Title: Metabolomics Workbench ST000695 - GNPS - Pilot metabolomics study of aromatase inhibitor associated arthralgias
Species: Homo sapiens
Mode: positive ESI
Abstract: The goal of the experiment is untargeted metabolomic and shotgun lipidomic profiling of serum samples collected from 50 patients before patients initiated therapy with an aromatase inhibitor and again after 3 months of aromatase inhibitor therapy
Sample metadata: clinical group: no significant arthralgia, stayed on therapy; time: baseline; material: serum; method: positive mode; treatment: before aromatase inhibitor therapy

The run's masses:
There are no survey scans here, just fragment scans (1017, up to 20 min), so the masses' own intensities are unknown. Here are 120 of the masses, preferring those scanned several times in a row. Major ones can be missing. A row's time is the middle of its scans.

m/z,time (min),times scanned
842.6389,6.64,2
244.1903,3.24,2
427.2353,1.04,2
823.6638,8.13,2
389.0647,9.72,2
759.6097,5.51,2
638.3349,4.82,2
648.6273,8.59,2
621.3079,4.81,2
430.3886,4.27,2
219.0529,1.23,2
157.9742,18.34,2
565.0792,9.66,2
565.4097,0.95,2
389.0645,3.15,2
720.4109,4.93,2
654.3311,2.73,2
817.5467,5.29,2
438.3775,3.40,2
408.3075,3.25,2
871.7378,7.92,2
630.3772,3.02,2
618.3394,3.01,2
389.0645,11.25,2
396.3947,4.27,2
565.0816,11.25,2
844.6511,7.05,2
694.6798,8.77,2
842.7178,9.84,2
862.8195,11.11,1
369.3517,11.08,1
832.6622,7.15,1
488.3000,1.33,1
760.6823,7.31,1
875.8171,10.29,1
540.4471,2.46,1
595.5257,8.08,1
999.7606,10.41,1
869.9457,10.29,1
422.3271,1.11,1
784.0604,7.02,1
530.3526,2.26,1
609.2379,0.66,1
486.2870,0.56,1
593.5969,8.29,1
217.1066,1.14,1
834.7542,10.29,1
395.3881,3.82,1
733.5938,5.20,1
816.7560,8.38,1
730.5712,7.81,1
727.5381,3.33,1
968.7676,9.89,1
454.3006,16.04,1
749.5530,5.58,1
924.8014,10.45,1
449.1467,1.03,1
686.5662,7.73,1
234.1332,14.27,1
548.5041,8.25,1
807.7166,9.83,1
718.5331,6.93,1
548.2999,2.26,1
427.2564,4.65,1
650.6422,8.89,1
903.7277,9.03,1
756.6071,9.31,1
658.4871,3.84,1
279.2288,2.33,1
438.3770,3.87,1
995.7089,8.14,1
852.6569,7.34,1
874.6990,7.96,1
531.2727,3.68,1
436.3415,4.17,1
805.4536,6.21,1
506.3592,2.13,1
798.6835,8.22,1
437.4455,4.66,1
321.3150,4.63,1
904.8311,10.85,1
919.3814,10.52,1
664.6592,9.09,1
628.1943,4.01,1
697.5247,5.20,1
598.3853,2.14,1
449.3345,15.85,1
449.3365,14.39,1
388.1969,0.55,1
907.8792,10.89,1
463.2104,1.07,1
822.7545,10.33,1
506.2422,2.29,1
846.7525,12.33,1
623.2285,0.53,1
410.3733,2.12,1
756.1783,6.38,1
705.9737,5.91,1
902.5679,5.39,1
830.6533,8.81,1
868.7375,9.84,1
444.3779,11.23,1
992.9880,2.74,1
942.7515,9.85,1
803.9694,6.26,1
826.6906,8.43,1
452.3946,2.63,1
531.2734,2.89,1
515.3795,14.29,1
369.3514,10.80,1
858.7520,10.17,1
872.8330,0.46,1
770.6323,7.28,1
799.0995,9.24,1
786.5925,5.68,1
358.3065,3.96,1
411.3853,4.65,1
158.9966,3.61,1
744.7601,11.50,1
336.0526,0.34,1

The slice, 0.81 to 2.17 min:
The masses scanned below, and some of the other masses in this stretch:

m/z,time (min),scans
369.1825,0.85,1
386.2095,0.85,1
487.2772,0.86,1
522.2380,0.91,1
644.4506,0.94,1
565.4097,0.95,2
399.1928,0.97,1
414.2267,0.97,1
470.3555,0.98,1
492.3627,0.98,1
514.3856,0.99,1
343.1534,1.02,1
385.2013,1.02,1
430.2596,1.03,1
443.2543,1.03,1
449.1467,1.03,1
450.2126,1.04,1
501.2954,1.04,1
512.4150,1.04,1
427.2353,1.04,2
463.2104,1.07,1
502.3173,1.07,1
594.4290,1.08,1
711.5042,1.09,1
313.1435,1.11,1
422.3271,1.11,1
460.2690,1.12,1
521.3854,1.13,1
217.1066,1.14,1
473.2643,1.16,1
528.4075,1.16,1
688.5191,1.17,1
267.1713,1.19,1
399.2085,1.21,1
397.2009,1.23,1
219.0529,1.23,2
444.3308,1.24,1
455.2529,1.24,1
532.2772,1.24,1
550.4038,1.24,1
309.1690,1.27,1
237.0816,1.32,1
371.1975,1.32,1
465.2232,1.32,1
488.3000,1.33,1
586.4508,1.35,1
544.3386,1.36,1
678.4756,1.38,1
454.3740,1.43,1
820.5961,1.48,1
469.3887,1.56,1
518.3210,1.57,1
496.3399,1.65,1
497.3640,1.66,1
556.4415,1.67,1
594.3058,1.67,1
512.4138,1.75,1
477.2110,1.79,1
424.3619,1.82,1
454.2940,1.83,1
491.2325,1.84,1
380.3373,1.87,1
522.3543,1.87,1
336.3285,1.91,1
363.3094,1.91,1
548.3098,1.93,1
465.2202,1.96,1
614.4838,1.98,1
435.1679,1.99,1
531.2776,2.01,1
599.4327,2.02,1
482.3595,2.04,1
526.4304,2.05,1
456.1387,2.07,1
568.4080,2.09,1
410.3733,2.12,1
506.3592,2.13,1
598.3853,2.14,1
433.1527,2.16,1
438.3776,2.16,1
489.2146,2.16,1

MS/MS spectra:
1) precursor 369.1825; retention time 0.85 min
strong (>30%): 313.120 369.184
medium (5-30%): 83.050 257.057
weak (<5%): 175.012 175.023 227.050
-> Best ion formula, uncertain: C21H25N2O4+. Estimated probability 0.73.
Peak formulas, by exact mass:
- 83.050 C5H7O+
- 257.057 C13H9N2O4+ (loss of C8H16)
- 313.120 C17H17N2O4+ (loss of C4H8)
- 369.184 C21H25N2O4+ (precursor)

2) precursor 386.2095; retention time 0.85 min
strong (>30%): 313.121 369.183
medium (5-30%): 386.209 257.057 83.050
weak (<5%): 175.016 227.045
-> Best ion formula, uncertain: C19H33NO5P+. Estimated probability 0.57.
Peak formulas, by exact mass:
- 83.050 C5H7O+
- 175.016 C6H8O4P+
- 257.057 C11H14O5P+ (loss of C8H19N)
- 313.121 C15H22O5P+ (loss of C4H11N)
- 369.183 C19H30O5P+ (loss of NH3)
- 386.209 C19H33NO5P+ (precursor)

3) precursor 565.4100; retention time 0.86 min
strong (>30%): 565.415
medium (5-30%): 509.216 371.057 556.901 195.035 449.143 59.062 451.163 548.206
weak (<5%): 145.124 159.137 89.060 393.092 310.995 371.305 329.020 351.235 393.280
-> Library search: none. Formula: undetermined. By mass alone: 145.124 C8H17O2+, 89.060 C4H9O2+.

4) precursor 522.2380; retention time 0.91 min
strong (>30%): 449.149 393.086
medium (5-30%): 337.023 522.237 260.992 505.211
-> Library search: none. Candidate ion formulas, none certain: C23H40NO10S+ 0.09.

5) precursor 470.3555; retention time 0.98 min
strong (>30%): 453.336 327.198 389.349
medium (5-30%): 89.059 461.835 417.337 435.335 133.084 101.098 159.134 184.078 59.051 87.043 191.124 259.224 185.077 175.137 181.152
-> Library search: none. Formula: undetermined. By mass alone: 89.059 C4H9O2+, 87.043 C4H7O2+.

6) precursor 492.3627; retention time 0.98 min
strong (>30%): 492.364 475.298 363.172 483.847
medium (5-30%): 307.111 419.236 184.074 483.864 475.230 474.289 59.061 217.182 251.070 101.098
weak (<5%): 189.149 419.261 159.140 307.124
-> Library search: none. Formula: undetermined. By mass alone: 59.061 C2H7N2+.

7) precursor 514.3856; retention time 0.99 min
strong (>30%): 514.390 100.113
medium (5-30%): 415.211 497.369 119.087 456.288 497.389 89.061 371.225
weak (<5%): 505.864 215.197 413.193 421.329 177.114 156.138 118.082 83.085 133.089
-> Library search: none. Formula: undetermined. By mass alone: 119.087 C9H11+, 100.113 C6H14N+, 89.061 C4H9O2+, 83.085 C6H11+.

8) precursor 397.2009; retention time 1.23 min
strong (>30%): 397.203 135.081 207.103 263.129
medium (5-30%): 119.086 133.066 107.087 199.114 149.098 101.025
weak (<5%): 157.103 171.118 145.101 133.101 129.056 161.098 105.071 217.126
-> Best ion formula, uncertain: C24H29O5+. Estimated probability 0.58.
Candidates for C24H30O6 [M+H-H2O]+, with the chance of each:
- Dimethyldibenzylidene sorbitol, Cc1ccc(C2OC3COC(c4ccc(C)c(C)c4)OC3C(C(O)CO)O2)cc1C, p=0.10
- Cc1cc(C)cc(C2OC3COC(c4cc(C)cc(C)c4)OC3C(C(O)CO)O2)c1, p=0.03
- something else, p=0.87
Peak formulas, by exact mass:
- 101.025 C4H5O3+
- 107.087 C8H11+
- 119.086 C9H11+
- 129.056 C6H9O3+
- 133.066 C9H9O+
- 133.101 C10H13+
- 135.081 C9H11O+
- 145.101 C11H13+
- 207.103 C12H15O3+ (loss of C12H14O2)
- 263.129 C15H19O4+ (loss of C9H10O)
- 397.203 C24H29O5+ (precursor)

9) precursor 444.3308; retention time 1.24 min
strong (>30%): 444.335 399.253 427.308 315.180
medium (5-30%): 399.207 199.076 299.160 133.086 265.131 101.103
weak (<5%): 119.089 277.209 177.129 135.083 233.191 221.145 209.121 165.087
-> The ion is C24H46NO6+. A better scan would help confirm this. Estimated probability 0.94.
Peak formulas, by exact mass:
- 199.076 C13H11O2+
- 315.180 C16H27O6+ (loss of C8H19N)
- 427.308 C24H43O6+ (loss of NH3)
- 444.335 C24H46NO6+ (precursor)

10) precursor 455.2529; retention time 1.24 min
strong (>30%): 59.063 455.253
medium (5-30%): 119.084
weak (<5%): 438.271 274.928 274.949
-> Best ion formula, uncertain: C26H35N2O5+. This ion alone may not settle the call.

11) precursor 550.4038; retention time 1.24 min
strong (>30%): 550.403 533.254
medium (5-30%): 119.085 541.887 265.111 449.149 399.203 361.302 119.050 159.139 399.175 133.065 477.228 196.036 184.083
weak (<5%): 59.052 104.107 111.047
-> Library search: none. Formula: undetermined. By mass alone: 159.139 C9H19O2+, 119.085 C9H11+.

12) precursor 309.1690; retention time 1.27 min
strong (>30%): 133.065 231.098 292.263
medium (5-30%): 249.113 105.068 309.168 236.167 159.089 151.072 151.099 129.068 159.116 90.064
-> Best ion formula, uncertain: C17H25O5+. A better scan would help confirm this.

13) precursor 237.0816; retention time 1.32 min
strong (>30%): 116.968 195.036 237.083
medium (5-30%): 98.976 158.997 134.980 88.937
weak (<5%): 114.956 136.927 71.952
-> Likely inorganic or metal-containing ion. Estimated probability 0.93.

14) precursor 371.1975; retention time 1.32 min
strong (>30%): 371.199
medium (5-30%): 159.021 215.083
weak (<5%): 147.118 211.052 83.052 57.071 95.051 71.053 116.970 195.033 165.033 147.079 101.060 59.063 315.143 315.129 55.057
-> Likely metal adduct ion. Estimated probability 0.51.

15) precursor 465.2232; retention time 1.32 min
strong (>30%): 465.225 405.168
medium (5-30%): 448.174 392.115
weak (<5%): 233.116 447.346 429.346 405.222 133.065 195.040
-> Best ion formula, uncertain: C26H34NaO6+. A better scan would help confirm this. Estimated probability 0.68.
Peak formulas, by exact mass:
- 233.116 C12H18NaO3+
- 405.168 C23H26NaO5+ (loss of C3H8O)
- 465.225 C26H34NaO6+ (precursor)

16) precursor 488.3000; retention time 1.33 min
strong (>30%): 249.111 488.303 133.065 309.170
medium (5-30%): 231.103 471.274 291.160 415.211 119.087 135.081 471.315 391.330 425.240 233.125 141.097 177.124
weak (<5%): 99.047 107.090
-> Best ion formula, uncertain: C28H42NO6+. Estimated probability 0.89.
Peak formulas, by exact mass:
- 133.065 C9H9O+
- 135.081 C9H11O+
- 231.103 C14H15O3+
- 291.160 C17H23O4+ (loss of C11H19NO2)
- 309.170 C17H25O5+ (loss of C11H17NO)
- 415.211 C24H31O6+ (loss of C4H11N)
- 471.274 C28H39O6+ (loss of NH3)
- 488.303 C28H42NO6+ (precursor)

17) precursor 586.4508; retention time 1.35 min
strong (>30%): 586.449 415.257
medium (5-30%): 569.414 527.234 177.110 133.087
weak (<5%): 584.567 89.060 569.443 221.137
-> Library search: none. Formula: undetermined. By mass alone: 133.087 C6H13O3+, 89.060 C4H9O2+.

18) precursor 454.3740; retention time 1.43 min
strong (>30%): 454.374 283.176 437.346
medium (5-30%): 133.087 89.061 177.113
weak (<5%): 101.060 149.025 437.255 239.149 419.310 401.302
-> Tentatively CCCCCCCCCCCOCCOCCOCCOCCOCCOCCO or a related isomer (C23H48O7, [M+NH4]+). Estimated probability 0.50. Class: Organooxygen compounds.
Candidates for C23H48O7 [M+NH4]+, with the chance of each:
- CCCCCCCCCCCOCCOCCOCCOCCOCCOCCO, p=0.39
- CCCCCCCCCC(C)OCCOCCOCCOCCOCCOCCO (in silico), p=0.03
- something else, p=0.58
Peak formulas, by exact mass:
- 89.061 C4H9O2+
- 101.060 C5H9O2+
- 133.087 C6H13O3+
- 177.113 C8H17O4+
- 283.176 C12H27O7+ (loss of C11H25N)
- 437.346 C23H49O7+ (loss of NH3)
- 454.374 C23H52NO7+ (precursor)

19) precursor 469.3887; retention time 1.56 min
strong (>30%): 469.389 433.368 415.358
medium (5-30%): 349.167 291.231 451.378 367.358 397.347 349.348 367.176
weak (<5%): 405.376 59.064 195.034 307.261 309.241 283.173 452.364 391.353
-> Likely formula C28H52O5 ([M+H]+, ion C28H53O5+). Estimated probability 0.87.
Peak formulas, by exact mass:
- 349.348 C24H45O+ (loss of C4H8O4)
- 367.358 C24H47O2+ (loss of C4H6O3)
- 397.347 C28H45O+
- 405.376 C27H49O2+ (loss of CH2O2 + H2O)
- 415.358 C28H47O2+ (loss of 3 H2O)
- 433.368 C28H49O3+ (loss of 2 H2O)
- 451.378 C28H51O4+ (loss of H2O)
- 469.389 C28H53O5+ (precursor)

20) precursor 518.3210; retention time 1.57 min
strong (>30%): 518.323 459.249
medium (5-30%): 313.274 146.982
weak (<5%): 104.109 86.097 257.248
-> Tentatively the lipid LPC 16:0 (C24H50NO7P, [M+Na]+). Estimated probability 0.63.
Peak formulas, by exact mass:
- 146.982 C2H5NaO4P+
- 313.274 C19H37O3+
- 459.249 C21H41NaO7P+ (loss of C3H9N)
- 518.323 C24H50NNaO7P+ (precursor)

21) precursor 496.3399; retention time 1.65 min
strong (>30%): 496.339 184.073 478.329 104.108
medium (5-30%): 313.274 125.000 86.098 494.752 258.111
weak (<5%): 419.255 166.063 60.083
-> Comes out with scan 20, and the two masses fit one molecule, C24H50NO7P, as [M+Na]+ there and [M+H]+ here. Level 3: LPC 16:0 | C24H50NO7P | [M+H]+.
Peak formulas, by exact mass:
- 86.098 C5H12N+
- 104.108 C5H14NO+
- 125.000 C2H6O4P+
- 166.063 C5H13NO3P+
- 184.073 C5H15NO4P+
- 258.111 C8H21NO6P+
- 313.274 C19H37O3+ (loss of C5H14NO4P)
- 419.255 C21H40O6P+
- 478.329 C24H49NO6P+ (loss of H2O)
- 496.339 C24H51NO7P+ (precursor)

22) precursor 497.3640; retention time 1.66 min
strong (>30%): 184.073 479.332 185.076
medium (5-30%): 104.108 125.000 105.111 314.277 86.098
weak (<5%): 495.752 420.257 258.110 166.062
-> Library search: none. Formula: undetermined. By mass alone: 104.108 C5H14NO+, 86.098 C5H12N+.

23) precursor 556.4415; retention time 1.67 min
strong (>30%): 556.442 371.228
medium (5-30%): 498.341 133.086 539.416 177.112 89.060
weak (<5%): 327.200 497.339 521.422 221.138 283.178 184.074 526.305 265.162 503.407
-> Tentatively Octaethylene glycol monododecyl ether, CCCCCCCCCCCCOCCOCCOCCOCCOCCOCCOCCOCCO or a related isomer (C28H58O9, [M+NH4]+). Estimated probability 0.59.
Peak formulas, by exact mass:
- 89.060 C4H9O2+
- 133.086 C6H13O3+
- 177.112 C8H17O4+
- 327.200 C14H31O8+
- 371.228 C16H35O9+ (loss of C12H27N)
- 539.416 C28H59O9+ (loss of NH3)
- 556.442 C28H62NO9+ (precursor)

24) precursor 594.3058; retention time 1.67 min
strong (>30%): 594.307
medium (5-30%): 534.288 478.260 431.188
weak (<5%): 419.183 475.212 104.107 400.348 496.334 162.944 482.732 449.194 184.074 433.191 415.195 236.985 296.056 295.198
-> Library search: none. Formula: undetermined. Losses from the precursor: C2H4O2 to 534.288, H3PO4 to 496.334. By mass alone: 104.107 C5H14NO+.

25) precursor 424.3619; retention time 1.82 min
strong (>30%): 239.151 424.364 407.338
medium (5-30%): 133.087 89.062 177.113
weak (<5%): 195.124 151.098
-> [M+NH4]+ of C22H46O6; probably Laureth-5, CCCCCCCCCCCCOCCOCCOCCOCCOCCO or a near isomer. Estimated probability 0.78.
Peak formulas, by exact mass:
- 239.151 C10H23O6+ (loss of C12H27N)
- 407.338 C22H47O6+ (loss of NH3)
- 424.364 C22H50NO6+ (precursor)

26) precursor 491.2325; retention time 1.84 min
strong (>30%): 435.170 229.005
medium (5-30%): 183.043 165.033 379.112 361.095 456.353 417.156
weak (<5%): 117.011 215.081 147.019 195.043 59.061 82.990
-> Best ion formula, uncertain: C23H41O7P2+. Estimated probability 0.59. Class: Benzene and substituted derivatives.
Peak formulas, by exact mass:
- 183.043 C12H7O2+
- 361.095 C15H23O6P2+ (loss of C8H18O)
- 435.170 C19H33O7P2+ (loss of C4H8)

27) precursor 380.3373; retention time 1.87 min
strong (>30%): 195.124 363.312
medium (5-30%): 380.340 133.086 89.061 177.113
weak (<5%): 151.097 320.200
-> [M+NH4]+ of C20H42O5; probably 3,6,9,12-Tetraoxatetracosan-1-ol, CCCCCCCCCCCCOCCOCCOCCOCCO or a near isomer. Estimated probability 0.79. Class: Organooxygen compounds.
Peak formulas, by exact mass:
- 195.124 C8H19O5+ (loss of C12H27N)
- 363.312 C20H43O5+ (loss of NH3)
- 380.340 C20H46NO5+ (precursor)

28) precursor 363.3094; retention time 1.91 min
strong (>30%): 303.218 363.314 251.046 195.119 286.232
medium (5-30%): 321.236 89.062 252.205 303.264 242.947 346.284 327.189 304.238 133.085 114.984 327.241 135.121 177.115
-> Elutes with scan 27, and the two masses fit one molecule, C20H42O5, as [M+NH4]+ there and [M+H]+ here. The ion is then C20H43O5+.

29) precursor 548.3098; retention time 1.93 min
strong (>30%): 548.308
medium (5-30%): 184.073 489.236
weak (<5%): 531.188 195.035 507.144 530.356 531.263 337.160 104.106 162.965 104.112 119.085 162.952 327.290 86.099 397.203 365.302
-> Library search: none. Formula: undetermined. Losses from the precursor: C3H9N to 489.236. By mass alone: 119.085 C9H11+.

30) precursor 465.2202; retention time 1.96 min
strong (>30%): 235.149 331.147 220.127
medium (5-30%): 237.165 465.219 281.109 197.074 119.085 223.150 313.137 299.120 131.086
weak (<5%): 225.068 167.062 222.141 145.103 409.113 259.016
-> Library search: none. Formula: undetermined. By mass alone: 131.086 C10H11+, 119.085 C9H11+.

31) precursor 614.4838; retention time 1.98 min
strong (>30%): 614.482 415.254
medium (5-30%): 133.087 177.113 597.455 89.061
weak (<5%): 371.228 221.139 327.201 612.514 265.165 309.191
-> Likely formula C31H64O10 ([M+NH4]+, ion C31H68NO10+). Estimated probability 0.85.
Candidates for C31H64O10 [M+NH4]+, with the chance of each:
- CCCCCCCCCCCCCOCCOCCOCCOCCOCCOCCOCCOCCOCCO, p=0.05
- CCCCCCCC(CCCCC)OCCOCCOCCOCCOCCOCCOCCOCCOCCO, p=0.05
- CCCCCCCCCCCC(C)OCCOCCOCCOCCOCCOCCOCCOCCOCCO (in silico), p=0.03
- something else, p=0.87
Peak formulas, by exact mass:
- 133.087 C6H13O3+
- 177.113 C8H17O4+
- 221.139 C10H21O5+
- 371.228 C16H35O9+
- 415.254 C18H39O10+ (loss of C13H29N)
- 597.455 C31H65O10+ (loss of NH3)
- 614.482 C31H68NO10+ (precursor)

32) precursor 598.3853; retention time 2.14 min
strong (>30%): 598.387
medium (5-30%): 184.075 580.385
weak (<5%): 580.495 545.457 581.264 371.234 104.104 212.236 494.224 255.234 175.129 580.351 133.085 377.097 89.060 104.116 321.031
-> Likely formula C32H56NO7P ([M+H]+, ion C32H57NO7P+).

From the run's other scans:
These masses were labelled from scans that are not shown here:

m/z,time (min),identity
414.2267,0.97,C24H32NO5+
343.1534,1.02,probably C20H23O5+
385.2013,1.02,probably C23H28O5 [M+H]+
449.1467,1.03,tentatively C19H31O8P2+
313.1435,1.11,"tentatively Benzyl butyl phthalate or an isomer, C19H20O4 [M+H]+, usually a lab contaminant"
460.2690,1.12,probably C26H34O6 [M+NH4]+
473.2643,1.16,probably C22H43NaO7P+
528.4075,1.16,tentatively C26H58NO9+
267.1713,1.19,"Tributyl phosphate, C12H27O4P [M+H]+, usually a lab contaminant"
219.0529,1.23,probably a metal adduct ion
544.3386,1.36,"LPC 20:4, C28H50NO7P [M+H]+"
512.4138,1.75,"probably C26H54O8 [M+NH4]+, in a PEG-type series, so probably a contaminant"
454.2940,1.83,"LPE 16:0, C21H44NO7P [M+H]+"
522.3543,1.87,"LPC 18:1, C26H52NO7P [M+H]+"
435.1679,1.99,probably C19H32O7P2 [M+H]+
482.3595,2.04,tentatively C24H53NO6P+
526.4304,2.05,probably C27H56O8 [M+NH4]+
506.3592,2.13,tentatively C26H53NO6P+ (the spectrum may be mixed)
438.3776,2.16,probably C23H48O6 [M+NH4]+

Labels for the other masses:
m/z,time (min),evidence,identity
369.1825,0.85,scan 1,tentatively C21H25N2O4+
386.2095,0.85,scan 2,tentatively C19H33NO5P+
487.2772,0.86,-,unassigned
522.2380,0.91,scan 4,unassigned
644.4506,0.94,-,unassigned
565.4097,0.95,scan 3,unassigned
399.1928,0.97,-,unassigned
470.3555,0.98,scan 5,unassigned
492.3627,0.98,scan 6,unassigned
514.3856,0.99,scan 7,unassigned
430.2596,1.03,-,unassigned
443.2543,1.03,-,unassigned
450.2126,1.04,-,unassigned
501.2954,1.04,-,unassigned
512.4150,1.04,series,"likely an ethoxylated polymer, one of a series with steps of C2H4O"
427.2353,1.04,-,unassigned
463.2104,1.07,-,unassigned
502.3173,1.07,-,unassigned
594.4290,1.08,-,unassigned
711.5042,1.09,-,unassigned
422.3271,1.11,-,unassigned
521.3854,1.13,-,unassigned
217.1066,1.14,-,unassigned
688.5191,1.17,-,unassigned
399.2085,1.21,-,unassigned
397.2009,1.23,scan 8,tentatively C24H29O5+
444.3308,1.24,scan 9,probably C24H46NO6+
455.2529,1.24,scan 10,tentatively C26H35N2O5+
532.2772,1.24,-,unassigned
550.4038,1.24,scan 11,unassigned
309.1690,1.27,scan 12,tentatively C17H25O5+
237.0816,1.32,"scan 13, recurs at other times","probably an inorganic or metal-containing ion (perhaps background, or a peak's tail)"
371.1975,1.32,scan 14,probably a metal adduct ion
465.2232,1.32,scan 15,tentatively C26H34NaO6+
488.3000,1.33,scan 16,tentatively C28H42NO6+
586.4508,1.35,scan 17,unassigned
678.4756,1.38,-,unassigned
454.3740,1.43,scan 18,"tentatively CCCCCCCCCCCOCCOCCOCCOCCOCCOCCO or an isomer, C23H48O7 [M+NH4]+, usually a lab contaminant"
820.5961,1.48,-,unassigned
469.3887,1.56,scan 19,probably C28H52O5 [M+H]+
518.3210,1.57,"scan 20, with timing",probably [M+Na]+ of the molecule that gives 496.3399 (LPC 16:0)
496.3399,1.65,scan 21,"LPC 16:0, C24H50NO7P [M+H]+"
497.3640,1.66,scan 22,unassigned
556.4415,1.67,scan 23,"tentatively Octaethylene glycol monododecyl ether or an isomer, C28H58O9 [M+NH4]+, usually a lab contaminant"
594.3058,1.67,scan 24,unassigned
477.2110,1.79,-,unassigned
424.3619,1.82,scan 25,"likely Laureth-5 or an isomer, C22H46O6 [M+NH4]+, usually a lab contaminant"
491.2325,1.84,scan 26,tentatively C23H41O7P2+
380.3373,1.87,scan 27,"likely 3,6,9,12-Tetraoxatetracosan-1-ol or an isomer, C20H42O5 [M+NH4]+, usually a lab contaminant"
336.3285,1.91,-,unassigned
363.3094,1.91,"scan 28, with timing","probably [M+H]+ of the molecule that gives 380.3373 (likely 3,6,9,12-Tetraoxatetracosan-1-ol or an isomer), usually a lab contaminant"
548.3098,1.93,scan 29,unassigned
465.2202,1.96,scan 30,unassigned
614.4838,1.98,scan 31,probably C31H64O10 [M+NH4]+
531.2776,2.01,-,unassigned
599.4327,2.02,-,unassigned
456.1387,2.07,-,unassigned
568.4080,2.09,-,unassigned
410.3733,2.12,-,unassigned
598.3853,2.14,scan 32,probably C32H56NO7P [M+H]+
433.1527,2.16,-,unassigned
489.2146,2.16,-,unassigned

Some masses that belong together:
- At 1.65 min, 2 masses probably come from one molecule, LPC 16:0 (C24H50NO7P): 496.3399 [M+H]+ and 518.3210 [M+Na]+.
- At 1.87 min, 2 masses probably come from one molecule, likely 3,6,9,12-Tetraoxatetracosan-1-ol or an isomer (C20H42O5), usually a lab contaminant: 380.3373 [M+NH4]+ and 363.3094 [M+H]+.